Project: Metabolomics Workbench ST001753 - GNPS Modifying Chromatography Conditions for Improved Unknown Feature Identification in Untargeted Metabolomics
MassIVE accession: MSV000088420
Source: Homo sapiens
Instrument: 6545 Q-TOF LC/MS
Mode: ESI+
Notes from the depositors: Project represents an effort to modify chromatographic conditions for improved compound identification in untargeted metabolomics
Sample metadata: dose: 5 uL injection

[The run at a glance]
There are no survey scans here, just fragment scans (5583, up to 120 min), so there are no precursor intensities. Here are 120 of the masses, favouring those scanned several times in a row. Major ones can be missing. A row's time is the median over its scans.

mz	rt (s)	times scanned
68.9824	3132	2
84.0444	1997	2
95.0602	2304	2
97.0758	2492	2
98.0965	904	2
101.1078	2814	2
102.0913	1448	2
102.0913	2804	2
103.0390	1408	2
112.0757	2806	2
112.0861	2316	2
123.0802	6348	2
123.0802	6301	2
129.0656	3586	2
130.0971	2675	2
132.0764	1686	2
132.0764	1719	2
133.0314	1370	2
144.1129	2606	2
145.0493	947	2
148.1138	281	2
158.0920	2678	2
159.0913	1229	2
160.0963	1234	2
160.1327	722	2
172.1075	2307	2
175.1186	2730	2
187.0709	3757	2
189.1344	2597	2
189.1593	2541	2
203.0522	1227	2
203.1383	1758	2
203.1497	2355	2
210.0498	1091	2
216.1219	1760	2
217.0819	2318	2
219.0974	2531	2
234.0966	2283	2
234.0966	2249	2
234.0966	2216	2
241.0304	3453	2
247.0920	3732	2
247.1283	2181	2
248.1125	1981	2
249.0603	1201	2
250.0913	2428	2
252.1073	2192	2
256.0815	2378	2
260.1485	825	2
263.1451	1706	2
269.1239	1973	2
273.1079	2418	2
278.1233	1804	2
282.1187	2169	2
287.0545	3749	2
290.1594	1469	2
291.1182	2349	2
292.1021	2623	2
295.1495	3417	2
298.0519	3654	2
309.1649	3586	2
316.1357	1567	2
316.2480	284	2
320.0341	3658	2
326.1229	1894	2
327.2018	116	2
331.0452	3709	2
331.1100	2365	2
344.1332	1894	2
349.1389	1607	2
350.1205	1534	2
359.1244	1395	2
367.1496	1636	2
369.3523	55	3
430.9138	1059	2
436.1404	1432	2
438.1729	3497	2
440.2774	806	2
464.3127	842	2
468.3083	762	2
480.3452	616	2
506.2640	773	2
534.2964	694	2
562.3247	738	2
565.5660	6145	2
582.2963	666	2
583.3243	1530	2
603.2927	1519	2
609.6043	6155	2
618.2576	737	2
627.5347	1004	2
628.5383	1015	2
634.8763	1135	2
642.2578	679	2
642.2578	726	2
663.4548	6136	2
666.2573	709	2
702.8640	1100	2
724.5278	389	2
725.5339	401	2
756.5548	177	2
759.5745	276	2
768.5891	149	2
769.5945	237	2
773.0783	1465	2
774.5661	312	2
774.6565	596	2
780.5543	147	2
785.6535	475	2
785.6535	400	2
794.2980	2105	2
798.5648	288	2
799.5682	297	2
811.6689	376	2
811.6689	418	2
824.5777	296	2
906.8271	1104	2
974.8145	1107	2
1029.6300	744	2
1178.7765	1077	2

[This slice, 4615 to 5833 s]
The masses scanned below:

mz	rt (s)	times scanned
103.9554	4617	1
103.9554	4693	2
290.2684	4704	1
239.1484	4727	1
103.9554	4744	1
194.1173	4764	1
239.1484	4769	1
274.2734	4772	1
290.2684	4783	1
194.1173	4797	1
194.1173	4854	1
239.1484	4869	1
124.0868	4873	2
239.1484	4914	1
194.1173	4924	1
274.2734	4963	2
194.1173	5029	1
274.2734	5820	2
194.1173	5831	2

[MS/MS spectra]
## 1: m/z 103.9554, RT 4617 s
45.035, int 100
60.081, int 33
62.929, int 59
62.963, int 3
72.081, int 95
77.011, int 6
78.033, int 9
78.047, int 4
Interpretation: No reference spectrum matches. No formula scored well.

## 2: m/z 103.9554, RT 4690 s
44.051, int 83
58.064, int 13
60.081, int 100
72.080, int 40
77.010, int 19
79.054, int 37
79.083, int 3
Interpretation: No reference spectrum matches. No formula scored well.

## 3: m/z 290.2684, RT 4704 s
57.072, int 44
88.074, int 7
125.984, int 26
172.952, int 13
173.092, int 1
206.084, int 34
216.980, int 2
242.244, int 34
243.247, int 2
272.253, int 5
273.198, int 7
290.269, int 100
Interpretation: Ion formula C16H36NO3+; adduct and structure open. A better scan would help confirm this. Much of the strong signal is not assigned to this ion.

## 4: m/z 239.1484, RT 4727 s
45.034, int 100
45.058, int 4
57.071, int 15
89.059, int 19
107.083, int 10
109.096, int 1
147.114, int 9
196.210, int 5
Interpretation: Tentatively pentaethylene glycol, OCCOCCOCCOCCOCCO (C10H22O6, [M+H]+). (p = 0.57).
Chance of each structure for C10H22O6 [M+H]+: pentaethylene glycol, OCCOCCOCCOCCOCCO: 57%; other: 43%
Assigned peaks: 45.034 = C2H5O+; 89.059 = C4H9O2+

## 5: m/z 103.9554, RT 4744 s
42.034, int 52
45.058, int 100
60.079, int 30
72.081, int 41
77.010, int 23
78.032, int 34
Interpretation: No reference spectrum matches. No formula scored well.

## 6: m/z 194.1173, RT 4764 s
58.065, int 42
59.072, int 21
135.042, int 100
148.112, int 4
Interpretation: Ion formula C11H16NO2+; adduct and structure open. Much of the strong signal is not assigned to this ion.

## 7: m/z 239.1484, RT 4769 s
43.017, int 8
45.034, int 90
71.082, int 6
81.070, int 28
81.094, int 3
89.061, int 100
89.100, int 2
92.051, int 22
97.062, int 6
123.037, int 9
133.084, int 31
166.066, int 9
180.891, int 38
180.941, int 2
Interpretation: Ion formula C10H23O6+; adduct and structure open. A better scan would help confirm this.

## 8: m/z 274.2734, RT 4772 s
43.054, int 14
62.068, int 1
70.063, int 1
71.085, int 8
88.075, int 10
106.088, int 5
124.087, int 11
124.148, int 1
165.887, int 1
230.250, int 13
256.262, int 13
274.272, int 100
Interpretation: Best ion formula, uncertain: C16H36NO2+. (p = 0.79).
Chance of each structure: Palmitic acid, CCCCCCCCCCCCCCCC(=O)O as [M+NH4]+: 18%; Lauryldiethanolamine, CCCCCCCCCCCCN(CCO)CCO as [M+H]+: 15%; other: 67%
Assigned peaks: 43.054 = C3H7+; 71.085 = C5H11+; 88.075 = C4H10NO+; 256.262 = C16H34NO+ (loss of H2O); 274.272 = C16H36NO2+ precursor

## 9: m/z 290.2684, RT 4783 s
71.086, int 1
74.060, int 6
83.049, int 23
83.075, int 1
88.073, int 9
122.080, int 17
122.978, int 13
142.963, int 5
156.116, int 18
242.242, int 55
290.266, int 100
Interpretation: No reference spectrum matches. No formula scored well. Low-mass fragments fit 122.080 C4H12NO3+, 74.060 C3H8NO+.

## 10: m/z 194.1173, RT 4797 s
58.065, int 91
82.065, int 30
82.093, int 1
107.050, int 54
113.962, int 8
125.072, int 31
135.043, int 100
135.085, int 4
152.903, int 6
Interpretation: Ion formula C11H16NO2+; adduct and structure open. A better scan would help confirm this.

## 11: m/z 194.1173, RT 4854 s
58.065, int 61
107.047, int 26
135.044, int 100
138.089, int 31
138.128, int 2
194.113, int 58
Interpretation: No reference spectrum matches. No formula scored well. Mass differences fit C3H9N to 135.044. Low-mass fragments fit 58.065 C3H8N+.

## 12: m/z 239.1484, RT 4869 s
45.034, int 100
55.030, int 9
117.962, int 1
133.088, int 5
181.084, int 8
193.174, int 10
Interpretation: Best ion formula, uncertain: C10H23O6+. (p = 0.74).
Chance of each structure for C10H22O6 [M+H]+: pentaethylene glycol, OCCOCCOCCOCCOCCO: 49%; other: 51%
Assigned peaks: 45.034 = C2H5O+

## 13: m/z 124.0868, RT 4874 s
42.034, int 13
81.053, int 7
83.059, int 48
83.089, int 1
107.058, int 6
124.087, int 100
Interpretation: Ion formula C6H10N3+; adduct and structure open.

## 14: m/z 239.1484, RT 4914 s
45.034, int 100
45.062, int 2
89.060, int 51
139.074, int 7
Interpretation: Tentatively pentaethylene glycol, OCCOCCOCCOCCOCCO (C10H22O6, [M+H]+). A better scan would help confirm this. (p = 0.60).
Chance of each structure for C10H22O6 [M+H]+: pentaethylene glycol, OCCOCCOCCOCCOCCO: 60%; other: 40%
Assigned peaks: 45.034 = C2H5O+; 89.060 = C4H9O2+; 139.074 = C8H11O2+

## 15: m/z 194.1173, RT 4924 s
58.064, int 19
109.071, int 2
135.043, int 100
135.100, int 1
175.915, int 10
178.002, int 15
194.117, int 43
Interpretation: Likely formula C11H15NO2 ([M+H]+, ion C11H16NO2+). (p = 0.95).
Chance of each structure for C11H15NO2 [M+H]+: 1,3-Benzodioxolylbutanamine, CCC(N)Cc1ccc2c(c1)OCO2: 14%; CNC(C)Cc1cccc(C(=O)O)c1 (in silico): 5%; other: 81%
Assigned peaks: 58.064 = C3H8N+; 135.043 = C8H7O2+ (loss of C3H9N); 194.117 = C11H16NO2+ precursor

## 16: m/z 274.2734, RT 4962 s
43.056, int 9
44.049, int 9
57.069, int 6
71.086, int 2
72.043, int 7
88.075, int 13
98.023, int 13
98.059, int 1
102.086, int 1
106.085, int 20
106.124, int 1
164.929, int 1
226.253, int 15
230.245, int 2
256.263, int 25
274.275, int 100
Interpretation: Likely formula C16H35NO2 ([M+H]+, ion C16H36NO2+). (p = 0.89).
Chance of each structure: Lauryldiethanolamine, CCCCCCCCCCCCN(CCO)CCO as [M+H]+: 29%; Palmitic acid, CCCCCCCCCCCCCCCC(=O)O as [M+NH4]+: 14%; other: 57%
Assigned peaks: 44.049 = C2H6N+; 57.069 = C4H9+; 71.086 = C5H11+; 72.043 = C3H6NO+; 106.085 = C4H12NO2+; 226.253 = C15H32N+ (loss of CH4O2); 256.263 = C16H34NO+ (loss of H2O); 274.275 = C16H36NO2+ precursor

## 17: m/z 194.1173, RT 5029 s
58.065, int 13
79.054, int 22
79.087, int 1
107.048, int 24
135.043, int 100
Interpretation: Likely formula C11H15NO2 ([M+H]+, ion C11H16NO2+). (p = 0.94).
Chance of each structure for C11H15NO2 [M+H]+: Butyl 4-aminobenzoate, CCCCOC(=O)c1ccc(N)cc1: 36%; pentyl pyridine-4-carboxylate, CCCCCOC(=O)c1ccncc1: 3%; other: 61%
Assigned peaks: 58.065 = C3H8N+; 79.054 = C6H7+; 135.043 = C8H7O2+ (loss of C3H9N)

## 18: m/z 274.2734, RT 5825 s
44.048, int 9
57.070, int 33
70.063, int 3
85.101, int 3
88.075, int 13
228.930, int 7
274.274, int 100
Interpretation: Ion formula C16H36NO2+; adduct and structure open. (p = 0.99).
Chance of each structure: Lauryldiethanolamine, CCCCCCCCCCCCN(CCO)CCO as [M+H]+: 16%; 2-[2-ethyldecyl(2-hydroxyethyl)amino]ethanol, CCCCCCCCC(CC)CN(CCO)CCO as [M+H]+: 5%; Palmitic acid, CCCCCCCCCCCCCCCC(=O)O as [M+NH4]+: 4%; other: 75%
Assigned peaks: 57.070 = C4H9+; 85.101 = C6H13+; 88.075 = C4H10NO+; 274.274 = C16H36NO2+ precursor

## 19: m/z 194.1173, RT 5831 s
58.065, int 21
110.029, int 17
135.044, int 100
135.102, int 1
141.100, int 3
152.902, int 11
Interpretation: Likely formula C11H15NO2 ([M+H]+, ion C11H16NO2+). (p = 0.94).
Chance of each structure for C11H15NO2 [M+H]+: 1,3-Benzodioxolylbutanamine, CCC(N)Cc1ccc2c(c1)OCO2: 10%; CNC(C)Cc1cccc(C(=O)O)c1 (in silico): 4%; other: 86%
Assigned peaks: 58.065 = C3H8N+; 135.044 = C8H7O2+ (loss of C3H9N)

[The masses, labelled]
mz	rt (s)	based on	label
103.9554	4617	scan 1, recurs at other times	no label (perhaps background, or a peak's tail)
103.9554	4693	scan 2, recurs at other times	no label (perhaps background, or a peak's tail)
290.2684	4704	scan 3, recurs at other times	probably C16H36NO3+ (the spectrum may be mixed) (perhaps background, or a peak's tail)
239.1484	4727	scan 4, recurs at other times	tentatively pentaethylene glycol, C10H22O6 [M+H]+, usually a lab contaminant (perhaps background, or a peak's tail)
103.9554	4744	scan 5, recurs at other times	no label (perhaps background, or a peak's tail)
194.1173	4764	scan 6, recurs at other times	probably C11H16NO2+ (the spectrum may be mixed) (perhaps background, or a peak's tail)
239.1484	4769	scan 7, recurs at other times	probably C10H23O6+ (perhaps background, or a peak's tail)
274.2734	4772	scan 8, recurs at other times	tentatively C16H36NO2+ (perhaps background, or a peak's tail)
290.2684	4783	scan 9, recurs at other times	no label (perhaps background, or a peak's tail)
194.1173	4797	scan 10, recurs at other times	probably C11H16NO2+ (perhaps background, or a peak's tail)
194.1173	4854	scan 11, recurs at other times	no label (perhaps background, or a peak's tail)
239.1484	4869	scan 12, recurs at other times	tentatively C10H23O6+ (perhaps background, or a peak's tail)
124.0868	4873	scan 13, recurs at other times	probably C6H10N3+ (perhaps background, or a peak's tail)
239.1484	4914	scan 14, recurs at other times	tentatively pentaethylene glycol, C10H22O6 [M+H]+, usually a lab contaminant (perhaps background, or a peak's tail)
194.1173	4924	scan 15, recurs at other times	probably C11H15NO2 [M+H]+ (perhaps background, or a peak's tail)
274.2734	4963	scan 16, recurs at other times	probably C16H35NO2 [M+H]+ (perhaps background, or a peak's tail)
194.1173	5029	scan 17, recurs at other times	probably C11H15NO2 [M+H]+ (perhaps background, or a peak's tail)
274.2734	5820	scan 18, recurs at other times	C16H36NO2+ (perhaps background, or a peak's tail)
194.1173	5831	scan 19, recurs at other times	probably C11H15NO2 [M+H]+ (perhaps background, or a peak's tail)